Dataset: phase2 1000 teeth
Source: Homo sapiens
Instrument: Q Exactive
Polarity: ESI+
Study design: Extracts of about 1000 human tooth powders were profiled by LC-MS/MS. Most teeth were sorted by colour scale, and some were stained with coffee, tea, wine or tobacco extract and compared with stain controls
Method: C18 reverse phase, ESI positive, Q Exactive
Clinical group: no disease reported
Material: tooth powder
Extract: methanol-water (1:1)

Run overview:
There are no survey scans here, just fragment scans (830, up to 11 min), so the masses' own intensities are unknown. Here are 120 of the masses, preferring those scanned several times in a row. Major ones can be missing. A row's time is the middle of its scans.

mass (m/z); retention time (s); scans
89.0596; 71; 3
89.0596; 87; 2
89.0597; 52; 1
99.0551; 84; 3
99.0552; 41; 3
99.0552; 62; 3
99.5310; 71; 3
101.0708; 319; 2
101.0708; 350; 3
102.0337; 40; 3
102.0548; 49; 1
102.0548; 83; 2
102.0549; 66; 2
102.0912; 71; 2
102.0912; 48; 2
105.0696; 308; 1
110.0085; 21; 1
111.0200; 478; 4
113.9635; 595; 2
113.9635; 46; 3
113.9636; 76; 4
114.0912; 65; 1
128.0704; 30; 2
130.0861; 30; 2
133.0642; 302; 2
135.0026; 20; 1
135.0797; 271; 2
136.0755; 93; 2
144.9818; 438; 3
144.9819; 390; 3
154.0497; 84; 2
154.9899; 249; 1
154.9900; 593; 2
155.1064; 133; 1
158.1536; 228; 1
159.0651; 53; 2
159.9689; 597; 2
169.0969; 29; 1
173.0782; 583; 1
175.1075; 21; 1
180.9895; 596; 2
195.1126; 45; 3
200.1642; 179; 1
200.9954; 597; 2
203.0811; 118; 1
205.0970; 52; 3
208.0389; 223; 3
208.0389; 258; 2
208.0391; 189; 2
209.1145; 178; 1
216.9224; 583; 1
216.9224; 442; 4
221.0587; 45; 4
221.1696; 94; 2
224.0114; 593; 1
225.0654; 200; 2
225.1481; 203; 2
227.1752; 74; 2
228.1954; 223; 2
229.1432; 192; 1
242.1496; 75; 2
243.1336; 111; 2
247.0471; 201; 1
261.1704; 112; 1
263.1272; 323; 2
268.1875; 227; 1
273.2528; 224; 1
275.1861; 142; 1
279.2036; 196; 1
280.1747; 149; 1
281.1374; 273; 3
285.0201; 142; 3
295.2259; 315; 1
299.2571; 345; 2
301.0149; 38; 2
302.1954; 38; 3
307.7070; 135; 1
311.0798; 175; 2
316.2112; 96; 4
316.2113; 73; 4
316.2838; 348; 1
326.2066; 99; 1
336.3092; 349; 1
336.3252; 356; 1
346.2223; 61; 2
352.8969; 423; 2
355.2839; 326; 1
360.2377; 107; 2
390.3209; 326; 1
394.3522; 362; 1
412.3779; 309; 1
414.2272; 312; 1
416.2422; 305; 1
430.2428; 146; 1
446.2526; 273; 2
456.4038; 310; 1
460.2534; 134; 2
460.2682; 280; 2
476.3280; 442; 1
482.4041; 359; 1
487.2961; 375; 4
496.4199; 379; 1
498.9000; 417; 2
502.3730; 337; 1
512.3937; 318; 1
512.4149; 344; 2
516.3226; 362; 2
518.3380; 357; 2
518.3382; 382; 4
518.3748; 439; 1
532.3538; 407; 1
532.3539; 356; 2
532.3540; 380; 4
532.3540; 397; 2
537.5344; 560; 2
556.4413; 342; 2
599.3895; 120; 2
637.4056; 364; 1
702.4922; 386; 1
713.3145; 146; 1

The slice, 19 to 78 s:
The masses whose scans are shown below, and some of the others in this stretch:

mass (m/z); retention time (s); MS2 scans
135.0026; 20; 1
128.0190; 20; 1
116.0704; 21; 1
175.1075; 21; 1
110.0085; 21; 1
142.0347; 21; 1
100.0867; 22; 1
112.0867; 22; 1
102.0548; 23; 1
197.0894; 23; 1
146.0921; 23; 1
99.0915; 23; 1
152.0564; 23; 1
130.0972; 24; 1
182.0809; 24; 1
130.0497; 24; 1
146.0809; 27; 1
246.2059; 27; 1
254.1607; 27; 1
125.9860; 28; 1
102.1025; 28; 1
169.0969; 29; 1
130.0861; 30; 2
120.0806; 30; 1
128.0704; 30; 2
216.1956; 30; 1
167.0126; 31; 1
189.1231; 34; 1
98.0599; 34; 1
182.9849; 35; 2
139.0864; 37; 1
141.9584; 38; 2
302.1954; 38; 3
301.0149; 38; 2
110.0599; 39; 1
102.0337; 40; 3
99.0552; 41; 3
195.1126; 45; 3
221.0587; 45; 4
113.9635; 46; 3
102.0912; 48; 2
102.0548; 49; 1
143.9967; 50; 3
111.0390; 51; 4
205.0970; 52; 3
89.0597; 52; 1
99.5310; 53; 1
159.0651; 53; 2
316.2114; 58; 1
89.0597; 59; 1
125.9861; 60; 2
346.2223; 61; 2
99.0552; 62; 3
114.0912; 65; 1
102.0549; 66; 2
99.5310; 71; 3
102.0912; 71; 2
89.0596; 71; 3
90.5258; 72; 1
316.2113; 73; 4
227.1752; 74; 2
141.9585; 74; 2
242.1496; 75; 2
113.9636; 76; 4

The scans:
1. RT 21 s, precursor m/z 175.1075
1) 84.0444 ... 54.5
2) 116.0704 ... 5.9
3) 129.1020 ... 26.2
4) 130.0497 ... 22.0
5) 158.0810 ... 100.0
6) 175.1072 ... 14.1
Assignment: [M+H]+ of C7H14N2O3, probably Theanine, CCNC(=O)CCC(N)C(=O)O. Class: Carboxylic acids and derivatives.
Peak formulas, by exact mass:
- 84.0444 = C4H6NO+ (C3H9NO2 lost)
- 116.0704 = C5H10NO2+ (C2H5NO lost)
- 129.1020 = C6H13N2O+ (CH2O2 lost)
- 130.0497 = C5H8NO3+ (C2H7N lost)
- 158.0810 = C7H12NO3+ (NH3 lost)
- 175.1072 = C7H15N2O3+ precursor
Possible structures for C7H14N2O3 [M+H]+ (probability):
- Theanine, CCNC(=O)CCC(N)C(=O)O (0.88)
- not listed (0.12)

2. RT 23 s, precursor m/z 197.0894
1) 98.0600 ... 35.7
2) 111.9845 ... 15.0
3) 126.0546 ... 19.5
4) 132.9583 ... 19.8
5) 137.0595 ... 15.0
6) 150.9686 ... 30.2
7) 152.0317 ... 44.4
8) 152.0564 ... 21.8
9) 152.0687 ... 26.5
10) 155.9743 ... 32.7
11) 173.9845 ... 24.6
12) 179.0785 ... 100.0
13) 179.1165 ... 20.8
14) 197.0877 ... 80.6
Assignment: Elutes with scan 1, and the two masses fit one molecule, C7H14N2O3, as [M+H]+ there and [M+Na]+ here. Going by this scan only: Neutral losses: H2O to 179.0785, CH3NO to 152.0687, C2H7N to 152.0317. Fragments with one fitting formula: 98.0600 C5H8NO+. Formula candidates: C7H14N2NaO3+ 0.20. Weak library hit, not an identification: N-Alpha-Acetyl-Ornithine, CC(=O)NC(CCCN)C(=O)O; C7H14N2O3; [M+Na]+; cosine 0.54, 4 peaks.

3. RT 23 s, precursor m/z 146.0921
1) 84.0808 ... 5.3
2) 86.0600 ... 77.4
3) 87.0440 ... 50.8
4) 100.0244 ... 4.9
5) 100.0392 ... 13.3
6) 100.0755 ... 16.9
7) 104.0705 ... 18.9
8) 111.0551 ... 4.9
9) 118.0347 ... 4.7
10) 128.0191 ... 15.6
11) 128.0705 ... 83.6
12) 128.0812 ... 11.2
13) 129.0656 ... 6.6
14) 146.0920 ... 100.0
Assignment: Likely formula C5H11N3O2 ([M+H]+, ion C5H12N3O2+).
Peak formulas, by exact mass:
- 86.0600 = C4H8NO+ (CH4N2O lost)
- 87.0440 = C4H7O2+ (CH5N3 lost)
- 100.0392 = C4H6NO2+ (CH6N2 lost)
- 104.0705 = C4H10NO2+ (CH2N2 lost)
- 111.0551 = C5H7N2O+ (H2O + NH3 lost)
- 128.0812 = C5H10N3O+ (H2O lost)
- 129.0656 = C5H9N2O2+ (NH3 lost)
- 146.0920 = C5H12N3O2+ precursor
Possible structures for C5H11N3O2 [M+H]+ (probability):
- 4-guanidinobutanoic acid, NC(N)=NCCCC(=O)O (0.48)
- 4-(hydrazinylmethylideneamino)butanoic acid, NN=CNCCCC(=O)O (0.08)
- not listed (0.44)

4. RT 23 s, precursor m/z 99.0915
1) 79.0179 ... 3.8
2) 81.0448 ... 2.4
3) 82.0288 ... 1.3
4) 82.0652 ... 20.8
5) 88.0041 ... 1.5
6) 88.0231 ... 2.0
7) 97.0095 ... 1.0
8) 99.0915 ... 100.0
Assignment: Likely formula C5H10N2 ([M+H]+, ion C5H11N2+).
Peak formulas, by exact mass:
- 82.0652 = C5H8N+ (NH3 lost)
- 99.0915 = C5H11N2+ precursor
Possible structures for C5H10N2 [M+H]+ (probability):
- 5-aminopentanenitrile, N#CCCCCN (0.08)
- 3-methylbut-2-enimidamide, CC(C)=CC(=N)N (0.04)
- not listed (0.88)

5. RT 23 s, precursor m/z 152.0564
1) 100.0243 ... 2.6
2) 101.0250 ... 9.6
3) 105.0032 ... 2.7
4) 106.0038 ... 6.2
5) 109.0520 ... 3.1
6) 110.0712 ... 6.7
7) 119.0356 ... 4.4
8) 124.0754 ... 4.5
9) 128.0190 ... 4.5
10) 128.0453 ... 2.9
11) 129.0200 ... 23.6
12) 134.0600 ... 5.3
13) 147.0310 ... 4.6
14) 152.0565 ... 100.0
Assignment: Composition C5H6N5O+; not identified further. A better scan would help confirm this.

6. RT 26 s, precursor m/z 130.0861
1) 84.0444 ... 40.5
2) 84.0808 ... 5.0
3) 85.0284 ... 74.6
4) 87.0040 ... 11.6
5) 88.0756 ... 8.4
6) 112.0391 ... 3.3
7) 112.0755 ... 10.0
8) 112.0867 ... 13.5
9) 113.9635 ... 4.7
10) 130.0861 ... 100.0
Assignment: Likely formula C6H11NO2 ([M+H]+, ion C6H12NO2+).
Peak formulas, by exact mass:
- 84.0444 = C4H6NO+ (C2H6O lost)
- 84.0808 = C5H10N+ (CH2O2 lost)
- 85.0284 = C4H5O2+ (C2H7N lost)
- 88.0756 = C4H10NO+ (C2H2O lost)
- 112.0755 = C6H10NO+ (H2O lost)
- 130.0861 = C6H12NO2+ precursor
Possible structures for C6H11NO2 [M+H]+ (probability):
- N-ethyl-3-oxobutanamide, CCNC(=O)CC(C)=O (0.05)
- N,N-Dimethylacetoacetamide, CC(=O)CC(=O)N(C)C (0.05)
- not listed (0.90)

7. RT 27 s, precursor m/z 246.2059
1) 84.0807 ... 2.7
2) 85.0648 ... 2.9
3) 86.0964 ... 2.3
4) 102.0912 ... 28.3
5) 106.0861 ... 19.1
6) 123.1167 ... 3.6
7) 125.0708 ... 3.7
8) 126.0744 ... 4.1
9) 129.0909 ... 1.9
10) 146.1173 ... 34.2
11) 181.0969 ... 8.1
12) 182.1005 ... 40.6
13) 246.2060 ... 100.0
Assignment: Composition C13H28NO3+; not identified further.
Peak formulas, by exact mass:
- 84.0807 = C5H10N+ (C8H18O3 lost)
- 85.0648 = C5H9O+ (C8H19NO2 lost)
- 86.0964 = C5H12N+ (C8H16O3 lost)
- 102.0912 = C5H12NO+ (C8H16O2 lost)
- 106.0861 = C4H12NO2+ (C9H16O lost)
- 123.1167 = C9H15+
- 129.0909 = C7H13O2+ (C6H15NO lost)
- 146.1173 = C7H16NO2+ (C6H12O lost)
- 246.2060 = C13H28NO3+ precursor
Possible structures for C13H27NO3 [M+H]+ (probability):
- CC1(C)CC(O)CC(C)(C)N1CCOCCO (in silico) (0.20)
- CC1(C)CC(OCCO)CC(C)(C)N1CCO (0.07)
- not listed (0.73)

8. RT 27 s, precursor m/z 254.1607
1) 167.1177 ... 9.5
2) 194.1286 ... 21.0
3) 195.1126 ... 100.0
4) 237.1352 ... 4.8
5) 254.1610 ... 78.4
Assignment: [M+H]+ of C11H19N5O2; a weak lead is Verpacamide A, NC(N)=NCCCC1NC(=O)C2CCCN2C1=O or something close to it.
Peak formulas, by exact mass:
- 167.1177 = C9H15N2O+ (C2H5N3O lost)
- 194.1286 = C10H16N3O+ (CH4N2O lost)
- 195.1126 = C10H15N2O2+ (CH5N3 lost)
- 237.1352 = C11H17N4O2+ (NH3 lost)
- 254.1610 = C11H20N5O2+ precursor

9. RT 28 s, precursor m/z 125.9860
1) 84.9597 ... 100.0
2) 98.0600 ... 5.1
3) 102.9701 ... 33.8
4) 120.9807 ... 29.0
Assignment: Likely calcium adduct ion: CaC3H4NO2+.

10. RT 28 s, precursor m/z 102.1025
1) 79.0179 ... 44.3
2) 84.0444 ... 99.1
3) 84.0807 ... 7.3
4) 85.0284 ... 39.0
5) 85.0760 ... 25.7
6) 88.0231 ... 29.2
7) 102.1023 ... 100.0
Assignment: Likely formula C4H11N3 ([M+H]+, ion C4H12N3+).

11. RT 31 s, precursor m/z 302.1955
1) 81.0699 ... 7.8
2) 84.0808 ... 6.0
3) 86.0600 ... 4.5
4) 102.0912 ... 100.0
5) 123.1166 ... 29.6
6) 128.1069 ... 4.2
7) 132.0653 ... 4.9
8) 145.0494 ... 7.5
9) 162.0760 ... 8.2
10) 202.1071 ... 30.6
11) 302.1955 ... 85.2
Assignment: [M+H]+ of C15H27NO5; best candidate, uncertain: CC1(C)CC(OC(=O)CCC(=O)O)CC(C)(C)N1CCO.
Peak formulas, by exact mass:
- 81.0699 = C6H9+
- 84.0808 = C5H10N+
- 86.0600 = C4H8NO+
- 102.0912 = C5H12NO+
- 123.1166 = C9H15+ (C6H13NO5 lost)
- 128.1069 = C7H14NO+ (C8H14O4 lost)
- 132.0653 = C5H10NO3+ (C10H18O2 lost)
- 145.0494 = C6H9O4+ (C9H19NO lost)
- 162.0760 = C6H12NO4+ (C9H16O lost)
- 202.1071 = C9H16NO4+ (C6H12O lost)
- 302.1955 = C15H28NO5+ precursor
Possible structures for C15H27NO5 [M+H]+ (probability):
- CC1(C)CC(OC(=O)CCC(=O)O)CC(C)(C)N1CCO (0.54)
- CC1(C)CC(O)CC(C)(C)N1CCOC(=O)CCC(=O)O (0.07)
- CCON1C(C)(C)CC(OC(=O)CCC(=O)O)CC1(C)C (0.03)
- not listed (0.36)

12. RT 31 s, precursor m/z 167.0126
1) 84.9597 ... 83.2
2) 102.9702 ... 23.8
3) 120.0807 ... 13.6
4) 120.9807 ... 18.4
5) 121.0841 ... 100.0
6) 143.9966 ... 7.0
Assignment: Likely calcium adduct ion: CaC5H7N2O2+. A better scan would help confirm this.

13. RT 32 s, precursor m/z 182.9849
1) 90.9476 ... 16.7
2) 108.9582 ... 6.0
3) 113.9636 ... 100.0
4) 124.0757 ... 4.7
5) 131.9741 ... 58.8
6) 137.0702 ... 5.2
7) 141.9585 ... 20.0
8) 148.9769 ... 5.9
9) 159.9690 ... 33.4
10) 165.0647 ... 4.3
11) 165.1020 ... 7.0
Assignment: Likely iron adduct ion: FeC5H7N2O2+.

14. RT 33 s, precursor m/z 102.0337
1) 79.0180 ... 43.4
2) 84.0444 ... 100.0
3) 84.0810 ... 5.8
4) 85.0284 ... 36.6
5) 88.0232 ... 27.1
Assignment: No formula scored well. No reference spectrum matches.

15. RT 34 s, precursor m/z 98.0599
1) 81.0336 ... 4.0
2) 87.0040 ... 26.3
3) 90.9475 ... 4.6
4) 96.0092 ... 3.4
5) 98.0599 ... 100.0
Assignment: Composition C5H8NO+; not identified further.

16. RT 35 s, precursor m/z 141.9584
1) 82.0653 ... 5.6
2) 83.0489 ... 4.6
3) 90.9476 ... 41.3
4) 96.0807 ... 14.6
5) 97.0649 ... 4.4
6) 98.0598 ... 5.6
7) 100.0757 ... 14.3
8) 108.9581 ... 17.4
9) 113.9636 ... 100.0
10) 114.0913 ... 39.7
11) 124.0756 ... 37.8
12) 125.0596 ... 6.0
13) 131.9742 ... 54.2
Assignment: Likely iron adduct ion: FeC3H4NO2+.

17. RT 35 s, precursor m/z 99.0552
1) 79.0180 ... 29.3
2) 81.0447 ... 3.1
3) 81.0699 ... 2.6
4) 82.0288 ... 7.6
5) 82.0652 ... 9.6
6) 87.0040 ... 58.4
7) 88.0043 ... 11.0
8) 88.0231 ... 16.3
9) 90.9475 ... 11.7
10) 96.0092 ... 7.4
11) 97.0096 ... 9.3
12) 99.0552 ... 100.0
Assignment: Composition C4H7N2O+; not identified further. A better scan would help confirm this.

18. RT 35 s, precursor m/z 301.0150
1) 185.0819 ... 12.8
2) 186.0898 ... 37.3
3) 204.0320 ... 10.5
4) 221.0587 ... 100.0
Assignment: Neutral losses: SO3 to 221.0587. Formula candidates: C10H10ClN4O3S+ 0.30. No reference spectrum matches.

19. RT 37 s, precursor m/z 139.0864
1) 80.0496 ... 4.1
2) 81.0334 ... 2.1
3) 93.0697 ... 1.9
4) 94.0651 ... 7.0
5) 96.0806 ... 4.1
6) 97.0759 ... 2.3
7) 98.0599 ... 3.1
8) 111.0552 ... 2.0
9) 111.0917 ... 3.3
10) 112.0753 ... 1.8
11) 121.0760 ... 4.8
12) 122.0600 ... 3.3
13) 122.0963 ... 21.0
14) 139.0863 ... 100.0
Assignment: Likely formula C7H10N2O ([M+H]+, ion C7H11N2O+).
Peak formulas, by exact mass:
- 80.0496 = C5H6N+ (C2H5NO lost)
- 81.0334 = C5H5O+ (C2H6N2 lost)
- 94.0651 = C6H8N+ (CH3NO lost)
- 96.0806 = C6H10N+ (HNCO lost)
- 97.0759 = C5H9N2+ (C2H2O lost)
- 98.0599 = C5H8NO+ (C2H3N lost)
- 111.0552 = C5H7N2O+ (C2H4 lost)
- 111.0917 = C6H11N2+ (CO lost)
- 112.0753 = C6H10NO+ (HCN lost)
- 121.0760 = C7H9N2+ (H2O lost)
- 122.0600 = C7H8NO+ (NH3 lost)
- 139.0863 = C7H11N2O+ precursor

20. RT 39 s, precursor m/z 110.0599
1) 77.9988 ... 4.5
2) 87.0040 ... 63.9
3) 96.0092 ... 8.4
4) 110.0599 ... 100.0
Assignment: Ion formula probably C6H8NO+.

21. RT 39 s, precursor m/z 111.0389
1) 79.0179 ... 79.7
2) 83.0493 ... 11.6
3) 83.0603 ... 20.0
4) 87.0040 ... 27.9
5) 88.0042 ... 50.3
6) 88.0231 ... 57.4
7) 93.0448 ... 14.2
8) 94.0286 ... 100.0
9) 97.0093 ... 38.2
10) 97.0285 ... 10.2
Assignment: No formula scored well. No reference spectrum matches.

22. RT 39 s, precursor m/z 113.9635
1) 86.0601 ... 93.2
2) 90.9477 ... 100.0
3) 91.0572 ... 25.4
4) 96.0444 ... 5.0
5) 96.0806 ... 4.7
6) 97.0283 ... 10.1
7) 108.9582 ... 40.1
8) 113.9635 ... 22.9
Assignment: No formula scored well. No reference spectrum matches.

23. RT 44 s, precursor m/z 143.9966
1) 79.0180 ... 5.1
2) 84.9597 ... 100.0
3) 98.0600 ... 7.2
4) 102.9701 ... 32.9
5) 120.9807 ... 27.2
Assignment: Likely calcium adduct ion: CaC3H6NO3+.

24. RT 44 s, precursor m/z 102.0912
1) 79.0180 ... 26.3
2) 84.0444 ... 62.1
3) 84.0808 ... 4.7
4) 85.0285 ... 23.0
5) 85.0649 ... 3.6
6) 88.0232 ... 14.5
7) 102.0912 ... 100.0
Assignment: Composition C5H12NO+; not identified further.

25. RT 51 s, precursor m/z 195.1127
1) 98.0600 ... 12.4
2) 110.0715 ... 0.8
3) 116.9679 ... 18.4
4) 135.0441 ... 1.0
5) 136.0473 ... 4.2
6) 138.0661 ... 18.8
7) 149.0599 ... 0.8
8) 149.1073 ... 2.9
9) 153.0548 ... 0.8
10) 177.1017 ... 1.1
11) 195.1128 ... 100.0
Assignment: Composition C10H15N2O2+; not identified further.

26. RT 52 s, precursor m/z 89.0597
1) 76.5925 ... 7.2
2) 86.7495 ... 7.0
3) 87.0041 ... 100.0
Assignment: Composition C4H9O2+; not identified further. A better scan would help confirm this.

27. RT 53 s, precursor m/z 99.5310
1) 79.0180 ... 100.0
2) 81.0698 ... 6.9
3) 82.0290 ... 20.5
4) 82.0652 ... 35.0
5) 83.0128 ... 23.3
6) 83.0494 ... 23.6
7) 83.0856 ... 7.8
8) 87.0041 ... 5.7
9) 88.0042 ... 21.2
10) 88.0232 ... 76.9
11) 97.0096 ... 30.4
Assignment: No formula scored well. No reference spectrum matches.

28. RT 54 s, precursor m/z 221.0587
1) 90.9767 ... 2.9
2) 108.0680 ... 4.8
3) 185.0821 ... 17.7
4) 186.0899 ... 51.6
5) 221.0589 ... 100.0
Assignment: Likely formula C10H9ClN4 ([M+H]+, ion C10H10ClN4+).
Peak formulas, by exact mass:
- 185.0821 = C10H9N4+ (HCl lost)
- 186.0899 = C10H10N4+•
- 221.0589 = C10H10ClN4+ precursor
Possible structures for C10H9ClN4 [M+H]+ (probability):
- 4-N-(6-chloropyridazin-3-yl)benzene-1,4-diamine, Nc1ccc(Nc2ccc(Cl)nn2)cc1 (0.22)
- Nc1ccc(Nc2nccc(Cl)n2)cc1 (in silico) (0.03)
- not listed (0.75)

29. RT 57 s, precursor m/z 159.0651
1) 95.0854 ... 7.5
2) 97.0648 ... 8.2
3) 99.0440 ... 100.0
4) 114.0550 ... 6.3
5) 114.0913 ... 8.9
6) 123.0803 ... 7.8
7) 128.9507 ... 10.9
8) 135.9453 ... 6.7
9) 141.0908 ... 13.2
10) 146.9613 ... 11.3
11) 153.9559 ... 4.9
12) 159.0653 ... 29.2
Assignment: Ion formula probably C7H11O4+.
Peak formulas, by exact mass:
- 97.0648 = C6H9O+ (CH2O3 lost)
- 99.0440 = C5H7O2+ (C2H4O2 lost)
- 159.0653 = C7H11O4+ precursor

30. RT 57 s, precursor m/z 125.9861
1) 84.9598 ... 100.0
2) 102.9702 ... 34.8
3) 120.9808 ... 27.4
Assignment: Likely calcium adduct ion: CaC3H4NO2+.

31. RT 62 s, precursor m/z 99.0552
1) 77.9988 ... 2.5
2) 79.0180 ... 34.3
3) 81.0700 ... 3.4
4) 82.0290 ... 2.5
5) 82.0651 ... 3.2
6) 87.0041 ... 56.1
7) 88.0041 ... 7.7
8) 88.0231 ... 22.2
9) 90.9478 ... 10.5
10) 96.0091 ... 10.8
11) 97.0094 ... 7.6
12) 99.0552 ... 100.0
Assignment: Ion formula probably C4H7N2O+. A better scan would help confirm this. Some main peaks are unassigned, so the spectrum may be mixed.

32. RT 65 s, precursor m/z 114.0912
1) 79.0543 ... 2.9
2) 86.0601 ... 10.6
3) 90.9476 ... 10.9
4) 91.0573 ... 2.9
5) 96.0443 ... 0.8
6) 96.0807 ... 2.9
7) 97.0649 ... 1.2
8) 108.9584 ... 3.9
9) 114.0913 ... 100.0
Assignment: Composition C6H12NO+; not identified further.

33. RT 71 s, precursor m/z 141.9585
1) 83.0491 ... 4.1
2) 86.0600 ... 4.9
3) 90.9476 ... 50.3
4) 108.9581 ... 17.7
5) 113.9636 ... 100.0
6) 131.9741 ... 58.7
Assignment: Likely iron adduct ion: FeC3H4NO2+.

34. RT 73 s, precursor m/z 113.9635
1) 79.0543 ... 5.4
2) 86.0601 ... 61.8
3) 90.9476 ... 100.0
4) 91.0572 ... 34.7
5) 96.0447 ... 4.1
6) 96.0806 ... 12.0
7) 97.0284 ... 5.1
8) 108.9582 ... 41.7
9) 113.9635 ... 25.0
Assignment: No formula scored well. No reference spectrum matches.

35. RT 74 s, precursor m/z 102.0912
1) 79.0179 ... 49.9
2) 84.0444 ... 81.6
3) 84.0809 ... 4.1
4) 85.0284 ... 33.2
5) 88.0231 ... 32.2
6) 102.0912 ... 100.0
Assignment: Composition C5H12NO+; not identified further.

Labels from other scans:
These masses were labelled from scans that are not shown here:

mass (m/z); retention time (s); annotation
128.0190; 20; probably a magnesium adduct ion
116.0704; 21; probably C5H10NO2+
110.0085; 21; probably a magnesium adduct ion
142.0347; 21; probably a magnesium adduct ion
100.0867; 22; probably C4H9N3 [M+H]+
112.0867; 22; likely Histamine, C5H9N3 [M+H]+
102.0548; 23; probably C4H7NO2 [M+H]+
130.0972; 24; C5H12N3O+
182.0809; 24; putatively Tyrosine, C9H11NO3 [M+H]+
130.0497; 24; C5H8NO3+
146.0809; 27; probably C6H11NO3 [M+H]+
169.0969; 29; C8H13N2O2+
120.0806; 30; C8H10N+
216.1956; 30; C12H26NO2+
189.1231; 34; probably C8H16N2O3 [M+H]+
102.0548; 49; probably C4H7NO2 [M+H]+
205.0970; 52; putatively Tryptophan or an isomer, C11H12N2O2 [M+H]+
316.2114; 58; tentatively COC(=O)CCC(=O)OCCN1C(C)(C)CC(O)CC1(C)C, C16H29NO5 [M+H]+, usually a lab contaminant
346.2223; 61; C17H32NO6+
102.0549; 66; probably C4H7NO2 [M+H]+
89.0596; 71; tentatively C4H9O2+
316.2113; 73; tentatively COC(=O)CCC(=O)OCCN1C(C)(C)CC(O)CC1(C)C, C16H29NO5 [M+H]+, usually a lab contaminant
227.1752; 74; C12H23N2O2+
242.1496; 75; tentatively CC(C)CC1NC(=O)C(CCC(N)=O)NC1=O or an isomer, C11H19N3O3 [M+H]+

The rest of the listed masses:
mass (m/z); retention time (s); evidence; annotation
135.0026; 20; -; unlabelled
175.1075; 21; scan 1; likely Theanine, C7H14N2O3 [M+H]+
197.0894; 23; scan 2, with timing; probably [M+Na]+ of the molecule that gives 175.1075 (likely Theanine)
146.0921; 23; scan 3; probably C5H11N3O2 [M+H]+
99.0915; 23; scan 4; probably C5H10N2 [M+H]+
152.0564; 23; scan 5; probably C5H6N5O+
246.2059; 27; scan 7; C13H28NO3+
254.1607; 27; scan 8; tentatively Verpacamide A or an isomer, C11H19N5O2 [M+H]+
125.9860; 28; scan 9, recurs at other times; probably a calcium adduct ion (perhaps background, or a peak's tail)
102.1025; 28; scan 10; probably C4H11N3 [M+H]+
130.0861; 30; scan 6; probably C6H11NO2 [M+H]+
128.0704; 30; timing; probably [M+H-H2O]+ of the molecule that gives 146.0809 (C6H11NO3)
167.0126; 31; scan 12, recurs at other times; probably a calcium adduct ion (perhaps background, or a peak's tail)
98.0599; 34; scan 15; probably C5H8NO+
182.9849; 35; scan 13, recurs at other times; probably an iron adduct ion (perhaps background, or a peak's tail)
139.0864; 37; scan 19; probably C7H10N2O [M+H]+
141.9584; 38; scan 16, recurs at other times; probably an iron adduct ion (perhaps background, or a peak's tail)
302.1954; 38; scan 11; tentatively CC1(C)CC(OC(=O)CCC(=O)O)CC(C)(C)N1CCO, C15H27NO5 [M+H]+, usually a lab contaminant
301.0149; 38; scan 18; unlabelled
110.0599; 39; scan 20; tentatively C6H8NO+
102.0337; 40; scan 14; unlabelled
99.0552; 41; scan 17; probably C4H7N2O+
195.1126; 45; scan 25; probably C10H15N2O2+
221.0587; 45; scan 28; probably C10H9ClN4 [M+H]+
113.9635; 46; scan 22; unlabelled
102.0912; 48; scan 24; probably C5H12NO+
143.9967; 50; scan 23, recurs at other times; probably a calcium adduct ion (perhaps background, or a peak's tail)
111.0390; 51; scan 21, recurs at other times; unlabelled (perhaps background, or a peak's tail)
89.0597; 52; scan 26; probably C4H9O2+
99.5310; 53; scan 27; unlabelled
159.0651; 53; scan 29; tentatively C7H11O4+
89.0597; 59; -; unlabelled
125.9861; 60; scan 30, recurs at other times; probably a calcium adduct ion (perhaps background, or a peak's tail)
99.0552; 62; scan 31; tentatively C4H7N2O+ (the spectrum may be mixed)
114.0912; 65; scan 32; probably C6H12NO+
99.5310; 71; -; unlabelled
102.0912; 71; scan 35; probably C5H12NO+
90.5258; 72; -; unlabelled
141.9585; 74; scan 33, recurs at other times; probably an iron adduct ion (perhaps background, or a peak's tail)
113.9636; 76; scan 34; unlabelled

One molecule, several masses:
- At 21 s, 2 masses probably come from one molecule, likely Theanine (C7H14N2O3): 175.1075 [M+H]+ and 197.0894 [M+Na]+.
- At 27 s, 2 masses probably come from one molecule, C6H11NO3: 146.0809 [M+H]+ and 128.0704 [M+H-H2O]+.